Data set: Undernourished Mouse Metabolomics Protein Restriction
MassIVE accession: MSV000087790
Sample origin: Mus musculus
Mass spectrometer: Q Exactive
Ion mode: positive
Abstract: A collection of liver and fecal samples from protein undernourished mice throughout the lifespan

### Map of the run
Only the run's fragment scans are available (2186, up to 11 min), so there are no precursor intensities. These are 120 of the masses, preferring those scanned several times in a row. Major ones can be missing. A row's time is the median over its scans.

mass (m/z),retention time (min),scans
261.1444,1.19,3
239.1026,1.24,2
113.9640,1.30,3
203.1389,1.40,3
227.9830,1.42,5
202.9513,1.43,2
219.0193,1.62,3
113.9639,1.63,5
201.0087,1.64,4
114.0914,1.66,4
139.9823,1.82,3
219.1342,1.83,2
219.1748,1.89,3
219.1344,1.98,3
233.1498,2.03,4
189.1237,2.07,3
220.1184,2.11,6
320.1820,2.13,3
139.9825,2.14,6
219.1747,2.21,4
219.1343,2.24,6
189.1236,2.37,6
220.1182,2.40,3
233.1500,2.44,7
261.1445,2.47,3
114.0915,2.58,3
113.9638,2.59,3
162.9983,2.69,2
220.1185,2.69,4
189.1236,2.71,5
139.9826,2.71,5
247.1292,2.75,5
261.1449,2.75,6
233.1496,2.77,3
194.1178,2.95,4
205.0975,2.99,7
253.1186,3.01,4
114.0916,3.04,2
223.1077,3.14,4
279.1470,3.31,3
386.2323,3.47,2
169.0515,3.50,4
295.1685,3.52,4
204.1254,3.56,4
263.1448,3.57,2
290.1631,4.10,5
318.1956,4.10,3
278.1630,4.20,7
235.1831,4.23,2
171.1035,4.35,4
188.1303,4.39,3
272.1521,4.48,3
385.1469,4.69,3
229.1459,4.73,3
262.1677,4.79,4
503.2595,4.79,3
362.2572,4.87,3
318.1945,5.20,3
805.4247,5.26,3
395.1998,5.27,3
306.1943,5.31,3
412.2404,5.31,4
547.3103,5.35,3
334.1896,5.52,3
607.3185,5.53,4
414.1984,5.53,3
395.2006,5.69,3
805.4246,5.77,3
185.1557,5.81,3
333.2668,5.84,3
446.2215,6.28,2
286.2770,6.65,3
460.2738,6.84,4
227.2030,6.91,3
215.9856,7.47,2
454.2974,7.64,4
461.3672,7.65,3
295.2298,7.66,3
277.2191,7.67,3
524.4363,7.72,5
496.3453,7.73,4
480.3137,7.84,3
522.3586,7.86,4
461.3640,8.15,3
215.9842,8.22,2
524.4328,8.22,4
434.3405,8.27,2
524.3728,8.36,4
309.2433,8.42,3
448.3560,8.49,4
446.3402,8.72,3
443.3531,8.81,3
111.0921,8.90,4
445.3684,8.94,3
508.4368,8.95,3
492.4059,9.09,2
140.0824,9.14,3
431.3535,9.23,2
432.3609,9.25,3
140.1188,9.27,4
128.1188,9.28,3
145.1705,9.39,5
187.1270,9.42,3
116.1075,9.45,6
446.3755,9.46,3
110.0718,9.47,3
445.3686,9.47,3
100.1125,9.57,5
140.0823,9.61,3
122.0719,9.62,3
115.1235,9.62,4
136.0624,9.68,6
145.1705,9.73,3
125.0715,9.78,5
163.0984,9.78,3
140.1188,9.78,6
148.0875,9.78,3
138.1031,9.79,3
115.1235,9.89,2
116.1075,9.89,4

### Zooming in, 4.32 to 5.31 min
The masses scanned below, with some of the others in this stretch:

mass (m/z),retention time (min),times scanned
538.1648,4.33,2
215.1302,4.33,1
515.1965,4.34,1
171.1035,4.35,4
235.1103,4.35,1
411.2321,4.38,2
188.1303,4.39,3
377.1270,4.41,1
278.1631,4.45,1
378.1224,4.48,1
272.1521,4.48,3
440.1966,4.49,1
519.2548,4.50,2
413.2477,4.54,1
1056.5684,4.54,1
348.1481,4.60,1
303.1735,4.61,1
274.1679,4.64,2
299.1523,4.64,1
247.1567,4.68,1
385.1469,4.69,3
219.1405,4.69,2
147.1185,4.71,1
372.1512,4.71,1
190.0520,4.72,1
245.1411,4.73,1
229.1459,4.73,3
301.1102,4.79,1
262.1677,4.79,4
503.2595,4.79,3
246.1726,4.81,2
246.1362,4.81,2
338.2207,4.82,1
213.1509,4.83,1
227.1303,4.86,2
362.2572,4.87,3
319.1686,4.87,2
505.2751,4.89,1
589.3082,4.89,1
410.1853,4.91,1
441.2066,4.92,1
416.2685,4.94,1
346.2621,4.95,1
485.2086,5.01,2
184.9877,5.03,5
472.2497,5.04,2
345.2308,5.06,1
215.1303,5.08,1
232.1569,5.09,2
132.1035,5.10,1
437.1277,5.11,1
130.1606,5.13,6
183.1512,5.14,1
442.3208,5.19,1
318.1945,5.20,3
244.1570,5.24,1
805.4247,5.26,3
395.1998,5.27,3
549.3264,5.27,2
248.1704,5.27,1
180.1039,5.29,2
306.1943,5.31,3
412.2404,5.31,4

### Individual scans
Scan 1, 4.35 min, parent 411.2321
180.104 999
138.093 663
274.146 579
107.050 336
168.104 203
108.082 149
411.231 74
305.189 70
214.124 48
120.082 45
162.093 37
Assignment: C24H31N2O4+; most likely C24H30N2O4 as [M+H]+. No structure assigned. This scan alone may not settle the call.
Annotated peaks:
107.050: C7H7O+
108.082: C7H10N+
120.082: C8H10N+
138.093: C8H12NO+
168.104: C9H14NO2+
180.104: C10H14NO2+
214.124: C14H16NO+ (loss of C10H15NO3)
274.146: C16H20NO3+ (loss of C8H11NO)
411.231: C24H31N2O4+ precursor

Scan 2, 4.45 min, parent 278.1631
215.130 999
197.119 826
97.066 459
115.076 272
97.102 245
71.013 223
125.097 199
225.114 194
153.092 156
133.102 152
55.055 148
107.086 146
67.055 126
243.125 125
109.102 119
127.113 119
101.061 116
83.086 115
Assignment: C12H24NO6+; most likely C12H20O6 as [M+NH4]+. No structure assigned.
Candidates for C12H20O6 [M+NH4]+, with the chance of each:
O=C(O)CCCCCCCC(=O)CC(O)C(=O)O (in silico) 0.13
8-[(2S,4S)-2,4-dihydroxy-3-oxooxolan-2-yl]octanoic acid, O=C(O)CCCCCCCC1(O)OCC(O)C1=O 0.09
something else 0.78
Annotated peaks:
55.055: C4H7+
67.055: C5H7+
71.013: C3H3O2+
83.086: C6H11+ (loss of C6H13NO6)
97.066: C6H9O+ (loss of C6H15NO5)
97.102: C7H13+ (loss of C5H11NO6)
101.061: C5H9O2+ (loss of C7H15NO4)
107.086: C8H11+
109.102: C8H13+ (loss of C4H11NO6)
115.076: C6H11O2+ (loss of C6H13NO4)
125.097: C8H13O+ (loss of C4H11NO5)
127.113: C8H15O+ (loss of C4H9NO5)
133.102: C10H13+
153.092: C9H13O2+
197.119: C11H17O3+
215.130: C11H19O4+ (loss of CH5NO2)
225.114: C12H17O4+ (loss of 2 H2O + NH3)
243.125: C12H19O5+ (loss of H2O + NH3)

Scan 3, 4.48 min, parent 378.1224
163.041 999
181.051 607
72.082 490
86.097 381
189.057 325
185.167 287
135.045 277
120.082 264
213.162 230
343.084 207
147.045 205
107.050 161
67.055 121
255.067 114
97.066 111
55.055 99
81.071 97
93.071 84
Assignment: Tentative composition C18H20NO8+. This scan alone may not settle the call.
Annotated peaks:
55.055: C4H7+
67.055: C5H7+
81.071: C6H9+
93.071: C7H9+
97.066: C6H9O+
107.050: C7H7O+
135.045: C8H7O2+
147.045: C9H7O2+
163.041: C9H7O3+
181.051: C9H9O4+ (loss of C9H11NO4)
189.057: C11H9O3+ (loss of C7H11NO5)
255.067: C15H11O4+ (loss of C3H9NO4)
343.084: C18H15O7+ (loss of H2O + NH3)

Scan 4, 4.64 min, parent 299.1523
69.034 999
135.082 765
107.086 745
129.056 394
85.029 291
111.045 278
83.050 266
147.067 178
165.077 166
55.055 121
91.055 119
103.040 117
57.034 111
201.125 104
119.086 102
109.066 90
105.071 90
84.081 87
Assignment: C15H23O6+; most likely C15H22O6 as [M+H]+. No structure assigned.
Candidates for C15H22O6 [M+H]+, with the chance of each:
Cc1ccc(C2OC(CO)C(O)C(C(O)CO)O2)cc1C 0.11
something else 0.89
Annotated peaks:
55.055: C4H7+
57.034: C3H5O+
69.034: C4H5O+
83.050: C5H7O+
85.029: C4H5O2+
91.055: C7H7+
103.040: C4H7O3+ (loss of C11H16O3)
105.071: C8H9+ (loss of C7H14O6)
107.086: C8H11+ (loss of C7H12O6)
109.066: C7H9O+ (loss of C8H14O5)
111.045: C6H7O2+ (loss of C9H16O4)
119.086: C9H11+ (loss of C6H12O6)
129.056: C6H9O3+ (loss of C9H14O3)
135.082: C9H11O+ (loss of C6H12O5)
147.067: C6H11O4+ (loss of C9H12O2)
165.077: C6H13O5+ (loss of C9H10O)

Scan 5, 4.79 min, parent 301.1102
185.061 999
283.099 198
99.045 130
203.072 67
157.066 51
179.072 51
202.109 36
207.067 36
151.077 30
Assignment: Losses from the precursor: H2O to 283.099. Tentative formulas, best first: C17H17O5+ 0.69. The first would be C17H16O5 as [M+H]+. If C17H17O5+: peaks explained: 283.099 C17H15O4+, 203.072 C12H11O3+, 185.061 C12H9O2+, 179.072 C10H11O3+, 157.066 C11H9O+, 99.045 C5H7O2+. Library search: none.

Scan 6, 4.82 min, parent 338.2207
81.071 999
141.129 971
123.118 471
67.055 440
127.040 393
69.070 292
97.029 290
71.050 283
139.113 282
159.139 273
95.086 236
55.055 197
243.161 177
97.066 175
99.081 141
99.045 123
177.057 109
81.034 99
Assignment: C15H32NO7+; most likely C15H28O7 as [M+NH4]+. No structure assigned.
Annotated peaks:
55.055: C4H7+
67.055: C5H7+
69.070: C5H9+
71.050: C4H7O+
81.034: C5H5O+
81.071: C6H9+
95.086: C7H11+
97.029: C5H5O2+
97.066: C6H9O+
99.045: C5H7O2+
99.081: C6H11O+
123.118: C9H15+
127.040: C6H7O3+
139.113: C9H15O+
141.129: C9H17O+ (loss of C6H15NO6)
159.139: C9H19O2+ (loss of C6H13NO5)
177.057: C10H9O3+
243.161: C13H23O4+

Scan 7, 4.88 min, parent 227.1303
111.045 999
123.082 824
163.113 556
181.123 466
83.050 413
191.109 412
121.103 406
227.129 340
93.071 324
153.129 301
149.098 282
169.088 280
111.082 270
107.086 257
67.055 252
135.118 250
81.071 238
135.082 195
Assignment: C12H19O4+; most likely C12H18O4 as [M+H]+. No structure assigned. This scan alone may not settle the call.
Annotated peaks:
67.055: C5H7+ (loss of C7H12O4)
81.071: C6H9+ (loss of C6H10O4)
83.050: C5H7O+ (loss of C7H12O3)
93.071: C7H9+ (loss of C5H10O4)
107.086: C8H11+ (loss of C4H8O4)
111.045: C6H7O2+ (loss of C6H12O2)
111.082: C7H11O+ (loss of C5H8O3)
121.103: C9H13+ (loss of C3H6O4)
123.082: C8H11O+ (loss of C4H8O3)
135.082: C9H11O+ (loss of C3H8O3)
135.118: C10H15+ (loss of C2H4O4)
149.098: C10H13O+ (loss of C2H6O3)
153.129: C10H17O+ (loss of C2H2O3)
163.113: C11H15O+ (loss of CH2O2 + H2O)
169.088: C9H13O3+ (loss of C3H6O)
181.123: C11H17O2+ (loss of CH2O2)
191.109: C12H15O2+ (loss of 2 H2O)
227.129: C12H19O4+ precursor

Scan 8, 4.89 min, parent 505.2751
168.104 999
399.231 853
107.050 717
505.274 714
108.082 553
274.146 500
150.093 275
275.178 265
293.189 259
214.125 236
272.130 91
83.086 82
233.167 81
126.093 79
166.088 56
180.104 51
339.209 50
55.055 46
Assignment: Tentative composition C30H37N2O5+.
Annotated peaks:
55.055: C4H7+
83.086: C6H11+
107.050: C7H7O+
108.082: C7H10N+
126.093: C7H12NO+
150.093: C9H12NO+
166.088: C9H12NO2+
168.104: C9H14NO2+
180.104: C10H14NO2+
214.125: C14H16NO+
233.167: C14H21N2O+
272.130: C16H18NO3+
274.146: C16H20NO3+
505.274: C30H37N2O5+ precursor

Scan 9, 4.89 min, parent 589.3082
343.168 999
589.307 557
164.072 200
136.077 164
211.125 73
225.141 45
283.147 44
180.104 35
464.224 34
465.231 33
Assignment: [M+H]+ of C33H40N4O6; best candidate, uncertain: C=CC1=C(C)C(CC2=NC(=Cc3[nH]c(CC4NC(=O)C(C)=C4CC)c(C)c3CCC(=O)O)C(CCC(=O)O)=C2C)NC1=O. Likely class: Tetrapyrroles and derivatives.
Candidates for C33H40N4O6 [M+H]+, with the chance of each:
C=CC1=C(C)C(CC2=NC(=Cc3[nH]c(CC4NC(=O)C(C)=C4CC)c(C)c3CCC(=O)O)C(CCC(=O)O)=C2C)NC1=O 0.64
something else 0.36
Annotated peaks:
136.077: C8H10NO+
164.072: C9H10NO2+
211.125: C14H15N2+
225.141: C15H17N2+
589.307: C33H41N4O6+ precursor

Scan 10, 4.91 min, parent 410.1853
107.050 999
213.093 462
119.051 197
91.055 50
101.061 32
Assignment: C20H28NO8+; most likely C20H24O8 as [M+NH4]+. No structure assigned. This scan alone may not settle the call.
Annotated peaks:
91.055: C7H7+
107.050: C7H7O+
119.051: C8H7O+
213.093: C14H13O2+ (loss of C6H15NO6)

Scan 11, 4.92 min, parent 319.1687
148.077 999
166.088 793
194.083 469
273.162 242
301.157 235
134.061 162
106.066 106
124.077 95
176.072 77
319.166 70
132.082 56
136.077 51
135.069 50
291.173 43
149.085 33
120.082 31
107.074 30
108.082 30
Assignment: C17H23N2O4+; most likely C17H22N2O4 as [M+H]+. No structure assigned. This scan alone may not settle the call.
Annotated peaks:
106.066: C7H8N+
124.077: C7H10NO+ (loss of C10H13NO3)
132.082: C9H10N+ (loss of C8H13NO4)
134.061: C8H8NO+ (loss of C9H15NO3)
136.077: C8H10NO+ (loss of C9H13NO3)
148.077: C9H10NO+ (loss of C8H13NO3)
166.088: C9H12NO2+ (loss of C8H11NO2)
176.072: C10H10NO2+ (loss of C7H13NO2)
194.083: C10H12NO3+ (loss of C7H11NO)
273.162: C16H21N2O2+ (loss of CH2O2)
291.173: C16H23N2O3+ (loss of CO)
301.157: C17H21N2O3+ (loss of H2O)
319.166: C17H23N2O4+ precursor

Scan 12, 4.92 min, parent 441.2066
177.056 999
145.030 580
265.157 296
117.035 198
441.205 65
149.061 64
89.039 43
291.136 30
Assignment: [M+H]+ of C24H28N2O6, probably Diferuloyl putrescine, COc1cc(C=CC(=O)NCCCCNC(=O)C=Cc2ccc(O)c(OC)c2)ccc1O. Likely class: Cinnamic acids and derivatives. This scan alone may not settle the call.
Candidates for C24H28N2O6 [M+H]+, with the chance of each:
Diferuloyl putrescine, COc1cc(C=CC(=O)NCCCCNC(=O)C=Cc2ccc(O)c(OC)c2)ccc1O 0.75
something else 0.25
Annotated peaks:
89.039: C7H5+
117.035: C8H5O+
145.030: C9H5O2+
149.061: C9H9O2+ (*C=Cc1ccc(O)c(OC)c1)
177.056: C10H9O3+ feruloyl acylium
441.205: C24H29N2O6+ precursor

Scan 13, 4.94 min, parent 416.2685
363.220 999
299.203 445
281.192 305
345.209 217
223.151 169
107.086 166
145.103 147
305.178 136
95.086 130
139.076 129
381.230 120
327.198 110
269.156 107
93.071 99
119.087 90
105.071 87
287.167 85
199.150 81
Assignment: C21H38NO7+; most likely C21H34O7 as [M+NH4]+. No structure assigned.
Annotated peaks:
93.071: C7H9+
95.086: C7H11+
105.071: C8H9+
107.086: C8H11+
119.087: C9H11+
139.076: C8H11O2+
145.103: C11H13+
199.150: C15H19+
269.156: C18H21O2+
281.192: C20H25O+
287.167: C18H23O3+
299.203: C20H27O2+
305.178: C18H25O4+
327.198: C21H27O3+
345.209: C21H29O4+
363.220: C21H31O5+ (loss of 2 H2O + NH3)
381.230: C21H33O6+ (loss of H2O + NH3)

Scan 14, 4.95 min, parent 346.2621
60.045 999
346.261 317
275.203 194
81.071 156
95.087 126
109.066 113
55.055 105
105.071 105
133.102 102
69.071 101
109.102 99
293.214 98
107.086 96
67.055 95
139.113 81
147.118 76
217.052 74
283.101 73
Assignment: Composition C18H36NO5+; not identified further. This scan alone may not settle the call.
Annotated peaks:
55.055: C4H7+
67.055: C5H7+
69.071: C5H9+
81.071: C6H9+
95.087: C7H11+
105.071: C8H9+
107.086: C8H11+
109.066: C7H9O+
109.102: C8H13+
133.102: C10H13+
139.113: C9H15O+
147.118: C11H15+
275.203: C18H27O2+
293.214: C18H29O3+ (loss of 2 H2O + NH3)
346.261: C18H36NO5+ precursor

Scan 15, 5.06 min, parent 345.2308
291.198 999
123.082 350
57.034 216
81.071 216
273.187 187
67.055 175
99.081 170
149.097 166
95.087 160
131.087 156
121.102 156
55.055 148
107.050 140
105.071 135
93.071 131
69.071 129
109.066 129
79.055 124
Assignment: C18H33O6+; most likely C18H32O6 as [M+H]+. No structure assigned.
Candidates for C18H32O6 [M+H]+, with the chance of each:
delta14-10-PhytoF, CCC(O)C=CC1OC(C(O)CCCCCCCC(=O)O)CC1O 0.07
FA 18:2+4O, CCC(O)C1CC(O)C(C=CC(O)CCCCCCCC(=O)O)O1 0.06
delta10-13-PhytoF, CCC1OC(C(O)C=CC(O)CCCCCCCC(=O)O)CC1O 0.04
delta14-9-PhytoF, CCC(O)C=CC(O)C1CC(O)C(CCCCCCCC(=O)O)O1 0.04
something else 0.79
Annotated peaks:
55.055: C4H7+
57.034: C3H5O+
67.055: C5H7+
69.071: C5H9+
79.055: C6H7+
81.071: C6H9+
93.071: C7H9+
95.087: C7H11+
99.081: C6H11O+
105.071: C8H9+
107.050: C7H7O+
109.066: C7H9O+
121.102: C9H13+
123.082: C8H11O+
131.087: C10H11+
149.097: C10H13O+
273.187: C18H25O2+
291.198: C18H27O3+ (loss of 3 H2O)

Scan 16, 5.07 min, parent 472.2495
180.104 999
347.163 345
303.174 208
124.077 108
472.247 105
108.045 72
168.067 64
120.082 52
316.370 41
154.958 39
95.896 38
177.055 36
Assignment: Tentative composition C25H34N3O6+. This scan alone may not settle the call.
Annotated peaks:
108.045: C6H6NO+
120.082: C8H10N+
124.077: C7H10NO+
168.067: C8H10NO3+
180.104: C10H14NO2+
472.247: C25H34N3O6+ precursor

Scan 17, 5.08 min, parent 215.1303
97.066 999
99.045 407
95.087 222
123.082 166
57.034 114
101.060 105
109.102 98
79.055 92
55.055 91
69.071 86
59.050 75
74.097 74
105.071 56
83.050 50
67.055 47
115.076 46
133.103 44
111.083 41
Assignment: Tentative composition C11H19O4+. This scan alone may not settle the call.
Annotated peaks:
55.055: C4H7+ (loss of C7H12O4)
57.034: C3H5O+ (loss of C8H14O3)
59.050: C3H7O+ (loss of C8H12O3)
67.055: C5H7+ (loss of C6H12O4)
69.071: C5H9+ (loss of C6H10O4)
79.055: C6H7+ (loss of C5H12O4)
83.050: C5H7O+ (loss of C6H12O3)
95.087: C7H11+ (loss of C4H8O4)
97.066: C6H9O+ (loss of C5H10O3)
99.045: C5H7O2+ (loss of C6H12O2)
101.060: C5H9O2+ (loss of C6H10O2)
105.071: C8H9+
109.102: C8H13+ (loss of C3H6O4)
115.076: C6H11O2+ (loss of C5H8O2)
123.082: C8H11O+ (loss of C3H8O3)

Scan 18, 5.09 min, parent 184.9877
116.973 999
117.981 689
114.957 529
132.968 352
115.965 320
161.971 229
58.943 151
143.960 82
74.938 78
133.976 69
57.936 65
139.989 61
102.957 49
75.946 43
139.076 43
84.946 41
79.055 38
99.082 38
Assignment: Likely inorganic or metal-containing ion.

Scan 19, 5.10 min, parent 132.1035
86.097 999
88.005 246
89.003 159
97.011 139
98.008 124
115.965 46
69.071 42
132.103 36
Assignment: C6H14NO2+; most likely C6H13NO2 as [M+H]+. No structure assigned. Likely class: Carboxylic acids and derivatives. This scan alone may not settle the call.
Candidates for C6H13NO2 [M+H]+, with the chance of each:
Leucine, CC(C)CC(N)C(=O)O 0.11
Isoleucine, CCC(C)C(N)C(=O)O 0.05
Norleucine, CCCCC(N)C(=O)O 0.03
something else 0.81
Annotated peaks:
69.071: C5H9+ (loss of CH5NO2)
86.097: C5H12N+ (loss of CH2O2)
132.103: C6H14NO2+ precursor

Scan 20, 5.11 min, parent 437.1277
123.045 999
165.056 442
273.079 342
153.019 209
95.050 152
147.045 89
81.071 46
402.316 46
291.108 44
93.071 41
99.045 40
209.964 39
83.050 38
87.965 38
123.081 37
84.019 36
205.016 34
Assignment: Tentative formulas, best first: C17H25O13+ 0.21; C21H25O8S+ 0.14. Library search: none.

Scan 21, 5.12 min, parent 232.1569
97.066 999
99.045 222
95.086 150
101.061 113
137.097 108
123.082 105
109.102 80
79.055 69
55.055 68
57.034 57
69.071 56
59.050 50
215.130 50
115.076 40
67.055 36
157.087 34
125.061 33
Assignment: C11H22NO4+; most likely C11H18O4 as [M+NH4]+. No structure assigned. This scan alone may not settle the call.
Annotated peaks:
55.055: C4H7+ (loss of C7H15NO4)
57.034: C3H5O+ (loss of C8H17NO3)
59.050: C3H7O+ (loss of C8H15NO3)
69.071: C5H9+ (loss of C6H13NO4)
79.055: C6H7+
95.086: C7H11+ (loss of C4H11NO4)
97.066: C6H9O+ (loss of C5H13NO3)
99.045: C5H7O2+ (loss of C6H15NO2)
101.061: C5H9O2+ (loss of C6H13NO2)
109.102: C8H13+ (loss of C3H9NO4)
115.076: C6H11O2+ (loss of C5H11NO2)
123.082: C8H11O+
137.097: C9H13O+
215.130: C11H19O4+ (loss of NH3)

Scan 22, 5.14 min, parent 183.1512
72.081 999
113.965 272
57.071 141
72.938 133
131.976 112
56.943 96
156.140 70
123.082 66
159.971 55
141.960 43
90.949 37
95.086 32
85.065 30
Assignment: C10H19N2O+; most likely C10H18N2O as [M+H]+. No structure assigned. This scan alone may not settle the call.
Annotated peaks:
57.071: C4H9+ (loss of C6H10N2O)
72.081: C4H10N+ (loss of C6H9NO)
123.082: C8H11O+ (loss of C2H8N2)
156.140: C9H18NO+ (loss of HCN)

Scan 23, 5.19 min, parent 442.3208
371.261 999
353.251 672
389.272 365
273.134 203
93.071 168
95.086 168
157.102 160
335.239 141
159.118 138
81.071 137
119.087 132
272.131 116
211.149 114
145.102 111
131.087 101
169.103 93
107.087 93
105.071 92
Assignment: Small ions: 107.087 C8H11+, 95.086 C7H11+, 93.071 C7H9+, 81.071 C6H9+. Tentative formulas, best first: C24H44NO6+ 0.11. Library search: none.

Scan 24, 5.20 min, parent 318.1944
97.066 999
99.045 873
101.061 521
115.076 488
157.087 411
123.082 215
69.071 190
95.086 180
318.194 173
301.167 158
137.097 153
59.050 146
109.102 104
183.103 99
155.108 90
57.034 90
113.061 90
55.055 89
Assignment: C15H28NO6+; most likely C15H24O6 as [M+NH4]+. No structure assigned. This scan alone may not settle the call.
Annotated peaks:
55.055: C4H7+
57.034: C3H5O+
59.050: C3H7O+
69.071: C5H9+
95.086: C7H11+
97.066: C6H9O+
99.045: C5H7O2+
101.061: C5H9O2+
109.102: C8H13+
113.061: C6H9O2+
115.076: C6H11O2+
123.082: C8H11O+ (loss of C7H17NO5)
137.097: C9H13O+ (loss of C6H15NO5)
155.108: C9H15O2+ (loss of C6H13NO4)
157.087: C8H13O3+ (loss of C7H15NO3)
183.103: C10H15O3+ (loss of C5H13NO3)
301.167: C15H25O6+ (loss of NH3)
318.194: C15H28NO6+ precursor

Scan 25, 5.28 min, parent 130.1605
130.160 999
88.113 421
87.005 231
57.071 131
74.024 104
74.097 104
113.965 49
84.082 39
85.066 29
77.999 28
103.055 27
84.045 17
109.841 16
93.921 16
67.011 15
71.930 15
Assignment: Composition C8H20N+; not identified further. Likely class: Organonitrogen compounds. This scan alone may not settle the call.
Annotated peaks:
57.071: C4H9+ (loss of C4H11N)
74.097: C4H12N+ (loss of C4H8)
88.113: C5H14N+ (loss of C3H6)
130.160: C8H20N+ precursor

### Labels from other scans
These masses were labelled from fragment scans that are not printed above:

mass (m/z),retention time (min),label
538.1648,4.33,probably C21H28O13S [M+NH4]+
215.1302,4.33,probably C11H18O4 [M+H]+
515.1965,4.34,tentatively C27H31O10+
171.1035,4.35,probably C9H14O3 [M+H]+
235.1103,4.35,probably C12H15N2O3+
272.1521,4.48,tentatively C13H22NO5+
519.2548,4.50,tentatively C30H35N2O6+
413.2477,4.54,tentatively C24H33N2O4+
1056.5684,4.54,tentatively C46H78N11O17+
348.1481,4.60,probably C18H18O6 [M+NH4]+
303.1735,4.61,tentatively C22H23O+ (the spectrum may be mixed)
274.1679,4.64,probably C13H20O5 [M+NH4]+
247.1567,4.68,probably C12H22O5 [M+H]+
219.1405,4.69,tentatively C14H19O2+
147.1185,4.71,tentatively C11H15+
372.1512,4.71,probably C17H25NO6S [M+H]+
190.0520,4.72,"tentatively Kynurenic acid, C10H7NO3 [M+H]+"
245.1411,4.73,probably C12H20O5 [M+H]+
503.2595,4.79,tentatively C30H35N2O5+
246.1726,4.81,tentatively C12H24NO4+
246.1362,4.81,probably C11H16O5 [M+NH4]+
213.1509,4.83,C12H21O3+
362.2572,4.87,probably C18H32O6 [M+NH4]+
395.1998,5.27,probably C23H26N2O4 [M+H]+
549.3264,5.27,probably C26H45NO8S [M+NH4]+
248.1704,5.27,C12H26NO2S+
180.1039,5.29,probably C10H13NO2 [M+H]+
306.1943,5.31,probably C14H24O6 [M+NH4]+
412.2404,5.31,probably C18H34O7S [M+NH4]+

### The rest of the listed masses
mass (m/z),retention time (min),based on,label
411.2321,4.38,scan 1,probably C24H30N2O4 [M+H]+
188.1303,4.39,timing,probably [M+NH4]+ of the molecule that gives 171.1035 (C9H14O3)
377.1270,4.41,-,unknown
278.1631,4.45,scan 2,probably C12H20O6 [M+NH4]+
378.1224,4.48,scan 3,tentatively C18H20NO8+
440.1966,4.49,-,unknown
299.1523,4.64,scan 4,probably C15H22O6 [M+H]+
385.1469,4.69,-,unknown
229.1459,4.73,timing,probably [M+H-H2O]+ of the molecule that gives 247.1567 (C12H22O5)
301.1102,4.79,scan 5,unknown
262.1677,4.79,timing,probably [M+NH4]+ of the molecule that gives 245.1411 (C12H20O5)
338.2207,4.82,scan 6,probably C15H28O7 [M+NH4]+
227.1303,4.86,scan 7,probably C12H18O4 [M+H]+
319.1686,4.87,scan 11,probably C17H22N2O4 [M+H]+
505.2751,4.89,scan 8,tentatively C30H37N2O5+
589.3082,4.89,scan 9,"tentatively C=CC1=C(C)C(CC2=NC(=Cc3[nH]c(CC4NC(=O)C(C)=C4CC)c(C)c3CCC(=O)O)C(CCC(=O)O)=C2C)NC1=O, C33H40N4O6 [M+H]+"
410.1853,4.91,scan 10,probably C20H24O8 [M+NH4]+
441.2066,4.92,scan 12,"likely Diferuloyl putrescine, C24H28N2O6 [M+H]+"
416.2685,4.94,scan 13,probably C21H34O7 [M+NH4]+
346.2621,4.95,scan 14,probably C18H36NO5+
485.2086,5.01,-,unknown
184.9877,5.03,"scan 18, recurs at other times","probably an inorganic or metal-containing ion (perhaps background, or a peak's tail)"
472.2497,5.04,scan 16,tentatively C25H34N3O6+
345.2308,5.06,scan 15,probably C18H32O6 [M+H]+
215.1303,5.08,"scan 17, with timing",probably [M+H]+ of the molecule that gives 232.1569 (C11H18O4)
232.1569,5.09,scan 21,probably C11H18O4 [M+NH4]+
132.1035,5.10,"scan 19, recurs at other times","probably C6H13NO2 [M+H]+ (perhaps background, or a peak's tail)"
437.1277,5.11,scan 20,unknown
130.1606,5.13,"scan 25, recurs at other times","probably C8H20N+ (perhaps background, or a peak's tail)"
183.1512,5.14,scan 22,probably C10H18N2O [M+H]+
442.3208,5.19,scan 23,unknown
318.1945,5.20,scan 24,probably C15H24O6 [M+NH4]+
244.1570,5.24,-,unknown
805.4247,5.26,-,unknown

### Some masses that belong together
- At 4.35 min, 2 masses probably come from one molecule, C9H14O3: 171.1035 [M+H]+ and 188.1303 [M+NH4]+.
- At 4.68 min, 2 masses probably come from one molecule, C12H22O5: 247.1567 [M+H]+ and 229.1459 [M+H-H2O]+.
- At 4.73 min, 2 masses probably come from one molecule, C12H20O5: 245.1411 [M+H]+ and 262.1677 [M+NH4]+.
- At 5.09 min, 2 masses probably come from one molecule, C11H18O4: 232.1569 [M+NH4]+ and 215.1303 [M+H]+.